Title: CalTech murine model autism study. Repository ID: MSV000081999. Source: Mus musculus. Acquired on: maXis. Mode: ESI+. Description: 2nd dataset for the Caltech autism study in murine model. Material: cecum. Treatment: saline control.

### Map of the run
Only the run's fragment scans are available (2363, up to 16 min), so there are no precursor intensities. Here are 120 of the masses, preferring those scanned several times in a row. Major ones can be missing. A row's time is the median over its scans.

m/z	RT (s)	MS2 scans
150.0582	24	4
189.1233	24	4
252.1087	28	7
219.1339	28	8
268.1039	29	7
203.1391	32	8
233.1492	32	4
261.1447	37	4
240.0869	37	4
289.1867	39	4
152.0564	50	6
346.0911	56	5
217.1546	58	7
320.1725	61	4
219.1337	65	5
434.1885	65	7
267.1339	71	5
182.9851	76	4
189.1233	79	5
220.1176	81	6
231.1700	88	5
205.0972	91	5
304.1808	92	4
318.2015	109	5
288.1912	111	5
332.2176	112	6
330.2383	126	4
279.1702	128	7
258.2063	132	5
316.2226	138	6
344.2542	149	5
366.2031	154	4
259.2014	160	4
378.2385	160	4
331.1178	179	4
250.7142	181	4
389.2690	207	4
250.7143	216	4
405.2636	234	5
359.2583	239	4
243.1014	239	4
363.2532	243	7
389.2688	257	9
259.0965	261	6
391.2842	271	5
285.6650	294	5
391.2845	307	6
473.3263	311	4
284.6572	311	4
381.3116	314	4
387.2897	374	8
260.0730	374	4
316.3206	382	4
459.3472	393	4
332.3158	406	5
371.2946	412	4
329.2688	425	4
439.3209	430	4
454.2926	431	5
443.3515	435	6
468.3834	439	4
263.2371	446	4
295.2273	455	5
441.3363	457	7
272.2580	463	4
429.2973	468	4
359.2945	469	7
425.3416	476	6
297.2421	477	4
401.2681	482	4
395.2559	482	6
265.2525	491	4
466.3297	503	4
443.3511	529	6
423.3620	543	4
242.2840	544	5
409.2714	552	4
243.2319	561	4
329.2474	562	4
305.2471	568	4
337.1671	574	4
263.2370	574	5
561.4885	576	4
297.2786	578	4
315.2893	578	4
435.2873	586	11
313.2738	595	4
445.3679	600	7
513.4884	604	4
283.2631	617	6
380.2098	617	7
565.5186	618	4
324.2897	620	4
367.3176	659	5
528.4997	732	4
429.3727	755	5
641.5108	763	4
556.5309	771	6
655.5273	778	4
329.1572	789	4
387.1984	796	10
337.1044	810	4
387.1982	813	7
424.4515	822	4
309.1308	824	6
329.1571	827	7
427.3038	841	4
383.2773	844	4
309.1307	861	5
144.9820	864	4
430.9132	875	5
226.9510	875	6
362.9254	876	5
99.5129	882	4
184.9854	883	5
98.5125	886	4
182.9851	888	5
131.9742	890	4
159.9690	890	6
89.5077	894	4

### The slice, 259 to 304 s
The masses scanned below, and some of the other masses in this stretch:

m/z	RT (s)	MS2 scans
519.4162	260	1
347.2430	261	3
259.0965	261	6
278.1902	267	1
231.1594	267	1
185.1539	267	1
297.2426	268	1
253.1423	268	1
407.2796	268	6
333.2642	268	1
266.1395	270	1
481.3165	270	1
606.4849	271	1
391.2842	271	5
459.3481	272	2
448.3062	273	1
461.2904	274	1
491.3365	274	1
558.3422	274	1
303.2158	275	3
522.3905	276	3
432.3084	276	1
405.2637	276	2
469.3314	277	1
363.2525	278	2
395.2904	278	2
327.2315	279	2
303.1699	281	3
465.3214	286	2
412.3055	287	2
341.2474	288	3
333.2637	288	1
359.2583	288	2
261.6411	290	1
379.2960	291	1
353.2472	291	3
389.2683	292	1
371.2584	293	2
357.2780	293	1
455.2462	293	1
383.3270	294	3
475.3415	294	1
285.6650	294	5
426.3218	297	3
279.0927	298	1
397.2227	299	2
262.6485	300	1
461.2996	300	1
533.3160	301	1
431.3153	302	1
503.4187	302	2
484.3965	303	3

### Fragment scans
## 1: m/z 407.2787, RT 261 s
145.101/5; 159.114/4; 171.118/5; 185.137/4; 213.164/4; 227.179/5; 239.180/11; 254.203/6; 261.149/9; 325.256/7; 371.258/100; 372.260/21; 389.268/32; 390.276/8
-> [M+H]+ of C24H38O5; probably 3-alpha-7-beta-12-keto, CC(CCC(=O)O)C1CCC2C3C(O)CC4CC(O)CCC4(C)C3CC(=O)C12C or a near isomer. (p = 0.73). Class: Steroids and steroid derivatives.
Peak formulas, by exact mass:
m/z 145.101 C11H13+
m/z 213.164 C16H21+
m/z 227.179 C17H23+
m/z 371.258 C24H35O3+ (2 H2O lost)
m/z 389.268 C24H37O4+ (H2O lost)
Possible structures for C24H38O5 [M+H]+ (probability):
3-alpha-7-beta-12-keto, CC(CCC(=O)O)C1CCC2C3C(O)CC4CC(O)CCC4(C)C3CC(=O)C12C (0.23)
CC(CCC(=O)O)C1CCC2C3C(=O)CC4CC(O)CCC4(C)C3C(O)CC12C (0.09)
3alpha,12beta-Dihydroxy-11-oxo-5beta-cholan-24-oic Acid, CC(CCC(=O)O)C1CCC2C3CCC4CC(O)CCC4(C)C3C(=O)C(O)C12C (0.08)
CC(CCC(=O)O)C1CC(=O)C2C3CCC4CC(O)CCC4(C)C3CC(O)C12C (0.03)
none of these (0.57)

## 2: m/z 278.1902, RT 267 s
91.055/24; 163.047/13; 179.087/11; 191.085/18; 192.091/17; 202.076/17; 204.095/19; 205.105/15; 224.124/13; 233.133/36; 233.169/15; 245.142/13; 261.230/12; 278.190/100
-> Composition C20H24N+; not identified further.

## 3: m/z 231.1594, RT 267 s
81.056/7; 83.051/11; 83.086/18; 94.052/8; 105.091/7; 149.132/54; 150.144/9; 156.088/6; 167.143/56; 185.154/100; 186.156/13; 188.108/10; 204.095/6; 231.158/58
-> C12H23O4+; most likely C12H22O4 as [M+H]+. No structure assigned. (p = 0.81).
Peak formulas, by exact mass:
m/z 83.086 C6H11+
m/z 105.091 C5H13O2+
m/z 149.132 C11H17+
m/z 167.143 C11H19O+ (CH2O2 + H2O lost)
m/z 185.154 C11H21O2+ (CH2O2 lost)
m/z 231.158 C12H23O4+ (precursor)

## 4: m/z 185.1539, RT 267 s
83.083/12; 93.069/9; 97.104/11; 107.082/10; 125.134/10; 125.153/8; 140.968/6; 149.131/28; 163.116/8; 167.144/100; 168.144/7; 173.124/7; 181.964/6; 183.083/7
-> Composition C11H21O2+; not identified further.

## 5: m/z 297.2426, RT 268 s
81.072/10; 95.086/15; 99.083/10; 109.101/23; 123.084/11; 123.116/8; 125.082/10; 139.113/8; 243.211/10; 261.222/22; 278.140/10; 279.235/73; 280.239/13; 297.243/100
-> Composition C18H33O3+; not identified further.

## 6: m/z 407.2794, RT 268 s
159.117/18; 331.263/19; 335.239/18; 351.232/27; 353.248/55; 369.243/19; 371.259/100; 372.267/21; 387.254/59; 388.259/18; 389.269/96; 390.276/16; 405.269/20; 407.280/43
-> Composition C24H39O5+; not identified further. (p = 1.00). Class: Steroids and steroid derivatives.
Peak formulas, by exact mass:
m/z 159.117 C12H15+
m/z 331.263 C22H35O2+ (C2H4O3 lost)
m/z 353.248 C24H33O2+ (3 H2O lost)
m/z 371.259 C24H35O3+ (2 H2O lost)
m/z 372.267 C24H36O3+•
m/z 389.269 C24H37O4+ (H2O lost)
m/z 390.276 C24H38O4+•
m/z 407.280 C24H39O5+ (precursor)

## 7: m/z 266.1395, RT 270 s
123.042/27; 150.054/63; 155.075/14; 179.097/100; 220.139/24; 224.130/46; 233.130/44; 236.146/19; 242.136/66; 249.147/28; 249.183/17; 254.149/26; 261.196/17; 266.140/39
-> Tentative composition C14H20NO4+. A better scan would help confirm this. Some main peaks are unassigned, so the spectrum may be mixed.

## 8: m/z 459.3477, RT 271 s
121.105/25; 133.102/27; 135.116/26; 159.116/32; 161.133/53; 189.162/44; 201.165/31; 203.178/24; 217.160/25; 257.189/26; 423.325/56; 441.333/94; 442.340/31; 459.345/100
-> Tentative composition C29H47O4+.

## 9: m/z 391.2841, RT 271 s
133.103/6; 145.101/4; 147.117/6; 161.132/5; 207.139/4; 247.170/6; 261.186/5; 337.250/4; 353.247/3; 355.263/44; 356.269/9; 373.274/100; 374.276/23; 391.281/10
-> Composition C24H39O4+; not identified further. (p = 1.00).
Peak formulas, by exact mass:
m/z 147.117 C11H15+
m/z 161.132 C12H17+
m/z 355.263 C24H35O2+ (2 H2O lost)
m/z 373.274 C24H37O3+ (H2O lost)
m/z 391.281 C24H39O4+ (precursor)
Possible structures (probability):
3beta-Hydroxy-11-oxo-5beta-cholan-24-oic Acid, CC(CCC(=O)O)C1CCC2C3CCC4CC(O)CCC4(C)C3C(=O)CC12C as [M+H]+ (0.06)
cholic acid, CC(CCC(=O)O)C1CCC2C3C(O)CC4CC(O)CCC4(C)C3CC(O)C12C as [M+H-H2O]+ (0.04)
3a,7k-chenodeoxy-cholic-acid, CC(CCC(=O)O)C1CCC2C3C(=O)CC4CC(O)CCC4(C)C3CCC12C as [M+H]+ (0.04)
none of these (0.86)

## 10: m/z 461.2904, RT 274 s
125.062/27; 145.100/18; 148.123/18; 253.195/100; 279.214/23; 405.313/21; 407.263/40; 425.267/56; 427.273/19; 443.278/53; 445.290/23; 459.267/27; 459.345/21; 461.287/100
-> Tentative composition C27H41O6+.

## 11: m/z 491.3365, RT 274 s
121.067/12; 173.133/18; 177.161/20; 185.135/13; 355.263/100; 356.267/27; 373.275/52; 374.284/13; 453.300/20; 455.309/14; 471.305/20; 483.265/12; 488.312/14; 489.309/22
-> Tentative composition C29H47O6+.

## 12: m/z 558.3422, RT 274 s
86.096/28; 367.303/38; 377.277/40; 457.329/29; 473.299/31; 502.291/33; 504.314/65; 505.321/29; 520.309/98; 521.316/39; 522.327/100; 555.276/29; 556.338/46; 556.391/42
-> Tentative composition C32H48NO7+.

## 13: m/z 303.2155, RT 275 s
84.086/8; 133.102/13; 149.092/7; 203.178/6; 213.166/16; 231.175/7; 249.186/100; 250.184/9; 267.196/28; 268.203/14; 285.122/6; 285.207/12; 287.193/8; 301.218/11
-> Composition C16H31O5+; not identified further. A better scan would help confirm this.

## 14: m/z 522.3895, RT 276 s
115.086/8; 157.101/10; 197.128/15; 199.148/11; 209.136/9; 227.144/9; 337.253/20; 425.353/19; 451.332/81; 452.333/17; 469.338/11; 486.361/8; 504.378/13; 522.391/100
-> C29H52N3O5+; most likely C29H51N3O5 as [M+H]+. No structure assigned. (p = 0.90). Class: Steroids and steroid derivatives.
Peak formulas, by exact mass:
m/z 115.086 C5H11N2O+
m/z 157.101 C12H13+
m/z 197.128 C10H17N2O2+
m/z 199.148 C15H19+
m/z 425.353 C28H45N2O+
m/z 451.332 C29H43N2O2+
m/z 504.378 C29H50N3O4+ (H2O lost)
m/z 522.391 C29H52N3O5+ (precursor)
Possible structures (probability):
CC(CCC(=O)NCCCCNC(N)=O)C1CCC2C3C(O)C(O)C4CC(O)CCC4(C)C3CCC12C as [M+H]+ (0.21)
C=CC(=O)NCCNC(=O)CCC(C)C1CCC2C3C(O)CC4CC(O)CCC4(C)C3CC(O)C12C as [M+NH4]+ (0.15)
none of these (0.64)

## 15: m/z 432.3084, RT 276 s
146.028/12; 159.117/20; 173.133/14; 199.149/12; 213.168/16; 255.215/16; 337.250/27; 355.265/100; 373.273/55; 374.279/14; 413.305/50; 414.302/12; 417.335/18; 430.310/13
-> Tentative composition C26H42NO4+. A better scan would help confirm this.

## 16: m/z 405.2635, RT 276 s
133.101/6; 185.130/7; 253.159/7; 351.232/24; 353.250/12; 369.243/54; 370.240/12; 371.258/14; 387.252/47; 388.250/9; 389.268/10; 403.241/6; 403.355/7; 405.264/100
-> C24H37O5+; most likely C24H36O5 as [M+H]+. No structure assigned. A better scan would help confirm this. (p = 0.77).
Peak formulas, by exact mass:
m/z 133.101 C10H13+
m/z 351.232 C24H31O2+ (3 H2O lost)
m/z 369.243 C24H33O3+ (2 H2O lost)
m/z 387.252 C24H35O4+ (H2O lost)
m/z 405.264 C24H37O5+ (precursor)
Possible structures for C24H36O5 [M+H]+ (probability):
2beta,3beta-Dihydroxy-6-oxo-5alpha-chol-7-en-24-oic acid, CC(CCC(=O)O)C1CCC2C3=CC(=O)C4CC(O)C(O)CC4(C)C3CCC21C (0.18)
3alpha,12alpha-Dihydroxy-6-oxo-5beta-chol-7-en-24-oic Acid, CC(CCC(=O)O)C1CCC2C3=CC(=O)C4CC(O)CCC4(C)C3CC(O)C21C (0.13)
3alpha-Hydroxy-1,7-dioxo-5beta-cholan-24-oic Acid, CC(CCC(=O)O)C1CCC2C3C(=O)CC4CC(O)CC(=O)C4(C)C3CCC12C (0.04)
6,7-diketolithocholic acid, CC(CCC(=O)O)C1CCC2C3C(=O)C(=O)C4CC(O)CCC4(C)C3CCC12C (0.04)
CC(CCC(=O)O)C1CCC2C3C(=O)CC4=CC(O)CC(O)C4(C)C3CCC12C (0.03)
none of these (0.58)

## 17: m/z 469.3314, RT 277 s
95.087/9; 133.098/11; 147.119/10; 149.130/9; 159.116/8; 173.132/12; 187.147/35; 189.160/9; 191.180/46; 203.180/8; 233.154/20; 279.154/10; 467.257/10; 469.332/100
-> Tentative composition C30H45O4+.

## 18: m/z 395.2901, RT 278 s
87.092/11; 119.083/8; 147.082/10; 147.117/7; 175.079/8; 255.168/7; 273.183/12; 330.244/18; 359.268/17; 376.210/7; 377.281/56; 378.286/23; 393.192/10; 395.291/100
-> C22H39N2O4+; most likely C22H38N2O4 as [M+H]+. No structure assigned.

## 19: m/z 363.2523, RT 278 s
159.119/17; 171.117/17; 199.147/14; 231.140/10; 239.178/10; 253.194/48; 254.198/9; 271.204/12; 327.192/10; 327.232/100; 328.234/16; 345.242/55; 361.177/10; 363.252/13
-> Composition C22H35O4+; not identified further. A better scan would help confirm this. (p = 0.91).
Peak formulas, by exact mass:
m/z 171.117 C13H15+
m/z 199.147 C15H19+
m/z 253.194 C19H25+
m/z 327.232 C22H31O2+ (2 H2O lost)
m/z 345.242 C22H33O3+ (H2O lost)
m/z 363.252 C22H35O4+ (precursor)

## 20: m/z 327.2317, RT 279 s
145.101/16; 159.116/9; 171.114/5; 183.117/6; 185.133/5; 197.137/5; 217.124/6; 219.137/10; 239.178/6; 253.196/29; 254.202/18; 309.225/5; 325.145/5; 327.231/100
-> Composition C22H31O2+; not identified further. (p = 1.00).
Peak formulas, by exact mass:
m/z 145.101 C11H13+
m/z 159.116 C12H15+
m/z 183.117 C14H15+
m/z 185.133 C14H17+
m/z 219.137 C14H19O2+
m/z 253.196 C19H25+ (C3H6O2 lost)
m/z 254.202 C19H26+•
m/z 327.231 C22H31O2+ (precursor)

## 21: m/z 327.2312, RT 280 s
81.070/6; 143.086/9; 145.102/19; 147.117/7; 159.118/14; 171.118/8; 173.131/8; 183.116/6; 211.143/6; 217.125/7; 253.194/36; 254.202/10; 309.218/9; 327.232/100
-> Composition C22H31O2+; not identified further.

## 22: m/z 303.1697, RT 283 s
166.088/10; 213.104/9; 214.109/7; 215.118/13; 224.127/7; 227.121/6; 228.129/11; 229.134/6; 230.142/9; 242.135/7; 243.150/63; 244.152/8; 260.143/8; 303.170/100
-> Tentative composition C17H23N2O3+. A better scan would help confirm this.

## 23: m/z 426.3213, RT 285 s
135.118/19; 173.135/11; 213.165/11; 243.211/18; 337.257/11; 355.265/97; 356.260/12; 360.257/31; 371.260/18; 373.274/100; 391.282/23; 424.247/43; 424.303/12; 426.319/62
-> Tentatively cholic acid, CC(CCC(=O)O)C1CCC2C3C(O)CC4CC(O)CCC4(C)C3CC(O)C12C or a related isomer (C24H40O5, [M+NH4]+).

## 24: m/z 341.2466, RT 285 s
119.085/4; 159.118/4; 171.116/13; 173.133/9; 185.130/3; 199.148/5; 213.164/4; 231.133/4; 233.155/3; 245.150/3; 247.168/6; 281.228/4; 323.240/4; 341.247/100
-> Composition C23H33O2+; not identified further. A better scan would help confirm this.

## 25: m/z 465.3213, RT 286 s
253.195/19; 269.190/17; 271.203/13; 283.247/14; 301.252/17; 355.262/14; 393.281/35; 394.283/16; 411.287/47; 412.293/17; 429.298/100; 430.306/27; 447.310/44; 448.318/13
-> Composition C27H45O6+; not identified further. (p = 0.95). Class: Steroids and steroid derivatives.
Peak formulas, by exact mass:
m/z 253.195 C19H25+
m/z 301.252 C21H33O+
m/z 355.262 C24H35O2+
m/z 429.298 C27H41O4+ (2 H2O lost)
m/z 430.306 C27H42O4+•
m/z 447.310 C27H43O5+ (H2O lost)
m/z 448.318 C27H44O5+•

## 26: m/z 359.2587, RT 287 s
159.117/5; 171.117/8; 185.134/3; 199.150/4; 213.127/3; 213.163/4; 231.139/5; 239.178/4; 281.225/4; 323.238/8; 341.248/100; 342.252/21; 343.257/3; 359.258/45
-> Composition C23H35O3+; not identified further. (p = 1.00). Class: Steroids and steroid derivatives.
Peak formulas, by exact mass:
m/z 159.117 C12H15+
m/z 171.117 C13H15+
m/z 213.163 C16H21+
m/z 323.238 C23H31O+ (2 H2O lost)
m/z 341.248 C23H33O2+ (H2O lost)
m/z 359.258 C23H35O3+ (precursor)

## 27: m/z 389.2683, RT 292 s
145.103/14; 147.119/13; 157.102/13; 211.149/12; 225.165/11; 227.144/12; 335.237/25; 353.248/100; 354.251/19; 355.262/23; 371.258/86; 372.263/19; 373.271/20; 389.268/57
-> [M+H-H2O]+ of C24H38O5; best candidate, uncertain: 7-Ketodeoxycholic acid, CC(CCC(=O)O)C1CCC2C3C(=O)CC4CC(O)CCC4(C)C3CC(O)C12C. (p = 0.69). Class: Steroids and steroid derivatives.
Peak formulas, by exact mass:
m/z 157.102 C12H13+
m/z 211.149 C16H19+
m/z 335.237 C24H31O+ (3 H2O lost)
m/z 353.248 C24H33O2+ (2 H2O lost)
m/z 371.258 C24H35O3+ (H2O lost)
m/z 389.268 C24H37O4+ (precursor)
Possible structures (probability):
7-Ketodeoxycholic acid, CC(CCC(=O)O)C1CCC2C3C(=O)CC4CC(O)CCC4(C)C3CC(O)C12C as [M+H-H2O]+ (0.69)
CC(CCC(=O)O)C1CCC2C3=CCC4CC(O)CCC4(C)C3=CC(O)C21C as [M+H]+ (0.04)
none of these (0.27)

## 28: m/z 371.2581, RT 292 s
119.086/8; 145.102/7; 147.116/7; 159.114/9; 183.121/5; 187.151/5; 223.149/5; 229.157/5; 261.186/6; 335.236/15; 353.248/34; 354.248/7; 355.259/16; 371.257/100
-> Elutes with scan 27, and the two masses fit one molecule, C24H38O5, as [M+H-H2O]+ there and [M+H-2H2O]+ here. The ion is then C24H35O3+.
Peak formulas, by exact mass:
m/z 119.086 C9H11+
m/z 145.102 C11H13+
m/z 147.116 C11H15+
m/z 223.149 C17H19+
m/z 261.186 C17H25O2+
m/z 335.236 C24H31O+ (2 H2O lost)
m/z 353.248 C24H33O2+ (H2O lost)
m/z 371.257 C24H35O3+ (precursor)

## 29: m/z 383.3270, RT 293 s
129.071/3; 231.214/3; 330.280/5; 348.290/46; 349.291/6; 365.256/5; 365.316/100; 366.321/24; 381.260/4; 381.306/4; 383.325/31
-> C22H43N2O3+; most likely C22H42N2O3 as [M+H]+. No structure assigned. (p = 0.93).
Peak formulas, by exact mass:
m/z 330.280 C22H36NO+ (2 H2O + NH3 lost)
m/z 348.290 C22H38NO2+ (H2O + NH3 lost)
m/z 365.316 C22H41N2O2+ (H2O lost)
m/z 383.325 C22H43N2O3+ (precursor)

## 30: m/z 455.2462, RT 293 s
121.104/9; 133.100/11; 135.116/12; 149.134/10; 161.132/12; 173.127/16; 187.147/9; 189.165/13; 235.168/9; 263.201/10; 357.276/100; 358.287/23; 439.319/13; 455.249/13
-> Tentative composition C24H39O6S+.

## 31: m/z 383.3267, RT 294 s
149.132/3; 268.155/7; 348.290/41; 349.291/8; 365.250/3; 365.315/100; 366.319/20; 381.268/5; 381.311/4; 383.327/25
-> C22H43N2O3+; most likely C22H42N2O3 as [M+H]+. No structure assigned. (p = 0.93).
Peak formulas, by exact mass:
m/z 348.290 C22H38NO2+ (H2O + NH3 lost)
m/z 365.315 C22H41N2O2+ (H2O lost)
m/z 383.327 C22H43N2O3+ (precursor)

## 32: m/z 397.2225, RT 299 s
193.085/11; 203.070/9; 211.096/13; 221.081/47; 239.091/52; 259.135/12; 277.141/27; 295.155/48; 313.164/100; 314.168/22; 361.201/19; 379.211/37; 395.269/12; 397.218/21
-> C21H33O7+; most likely C21H32O7 as [M+H]+. No structure assigned. (p = 0.84).
Peak formulas, by exact mass:
m/z 193.085 C11H13O3+
m/z 203.070 C12H11O3+
m/z 211.096 C11H15O4+
m/z 221.081 C12H13O4+
m/z 239.091 C12H15O5+
m/z 295.155 C16H23O5+
m/z 313.164 C16H25O6+ (C5H8O lost)
m/z 361.201 C21H29O5+ (2 H2O lost)
m/z 379.211 C21H31O6+ (H2O lost)
m/z 397.218 C21H33O7+ (precursor)

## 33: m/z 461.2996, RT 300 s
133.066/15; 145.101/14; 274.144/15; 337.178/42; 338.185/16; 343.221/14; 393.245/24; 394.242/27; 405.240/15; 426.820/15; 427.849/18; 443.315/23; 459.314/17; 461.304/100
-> Fragments with one fitting formula: 145.101 C11H13+. No formula scored well. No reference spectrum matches.

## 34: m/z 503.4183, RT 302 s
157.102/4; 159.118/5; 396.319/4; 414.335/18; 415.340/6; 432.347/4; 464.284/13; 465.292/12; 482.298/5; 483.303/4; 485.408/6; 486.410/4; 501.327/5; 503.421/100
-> Mass differences fit H2O to 485.408. No formula scored well. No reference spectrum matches.

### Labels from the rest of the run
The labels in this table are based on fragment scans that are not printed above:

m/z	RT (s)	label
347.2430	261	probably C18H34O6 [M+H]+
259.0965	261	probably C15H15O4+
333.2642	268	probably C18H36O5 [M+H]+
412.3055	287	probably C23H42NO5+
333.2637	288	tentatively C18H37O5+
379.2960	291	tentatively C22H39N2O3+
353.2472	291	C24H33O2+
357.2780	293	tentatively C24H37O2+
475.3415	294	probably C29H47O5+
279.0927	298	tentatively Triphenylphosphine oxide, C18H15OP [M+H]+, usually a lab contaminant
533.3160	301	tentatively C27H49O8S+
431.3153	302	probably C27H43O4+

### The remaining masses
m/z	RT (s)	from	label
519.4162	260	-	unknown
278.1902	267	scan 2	probably C20H24N+
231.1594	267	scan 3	probably C12H22O4 [M+H]+
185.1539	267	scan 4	probably C11H21O2+
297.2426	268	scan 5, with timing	probably [M+H-2H2O]+ of the molecule that gives 333.2642 (C18H36O5)
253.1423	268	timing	probably [M+Na]+ of the molecule that gives 231.1594 (C12H22O4)
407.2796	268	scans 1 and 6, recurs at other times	likely 3-alpha-7-beta-12-keto or an isomer, C24H38O5 [M+H]+ (perhaps background, or a peak's tail)
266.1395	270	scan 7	tentatively C14H20NO4+ (the spectrum may be mixed)
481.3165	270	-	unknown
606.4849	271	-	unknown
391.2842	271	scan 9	C24H39O4+
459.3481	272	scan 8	tentatively C29H47O4+
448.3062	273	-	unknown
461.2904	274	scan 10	tentatively C27H41O6+
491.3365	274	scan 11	tentatively C29H47O6+
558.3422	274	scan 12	tentatively C32H48NO7+
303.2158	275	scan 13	probably C16H31O5+
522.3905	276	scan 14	probably C29H51N3O5 [M+H]+
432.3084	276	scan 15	tentatively C26H42NO4+
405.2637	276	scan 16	probably C24H36O5 [M+H]+
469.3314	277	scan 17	tentatively C30H45O4+
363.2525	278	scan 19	probably C22H35O4+
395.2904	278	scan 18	probably C22H38N2O4 [M+H]+
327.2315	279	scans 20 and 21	C22H31O2+
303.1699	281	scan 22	tentatively C17H23N2O3+
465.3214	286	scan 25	C27H45O6+
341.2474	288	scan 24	probably C23H33O2+
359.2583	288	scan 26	C23H35O3+
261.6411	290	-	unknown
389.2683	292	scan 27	tentatively 7-Ketodeoxycholic acid, C24H38O5 [M+H-H2O]+
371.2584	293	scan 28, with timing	probably [M+H-2H2O]+ of the molecule that gives 389.2683 (tentatively 7-Ketodeoxycholic acid)
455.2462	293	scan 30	tentatively C24H39O6S+
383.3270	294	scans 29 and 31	probably C22H42N2O3 [M+H]+
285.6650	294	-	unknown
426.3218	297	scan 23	tentatively cholic acid or an isomer, C24H40O5 [M+NH4]+
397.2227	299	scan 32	probably C21H32O7 [M+H]+
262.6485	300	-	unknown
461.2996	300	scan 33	unknown
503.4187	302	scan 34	unknown
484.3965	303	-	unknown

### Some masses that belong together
- At 267 s, 2 masses probably come from one molecule, C12H22O4: 231.1594 [M+H]+ and 253.1423 [M+Na]+.
- At 268 s, 2 masses probably come from one molecule, C18H36O5: 333.2642 [M+H]+ and 297.2426 [M+H-2H2O]+.
- At 292 s, 2 masses probably come from one molecule, tentatively 7-Ketodeoxycholic acid (C24H38O5): 389.2683 [M+H-H2O]+ and 371.2584 [M+H-2H2O]+.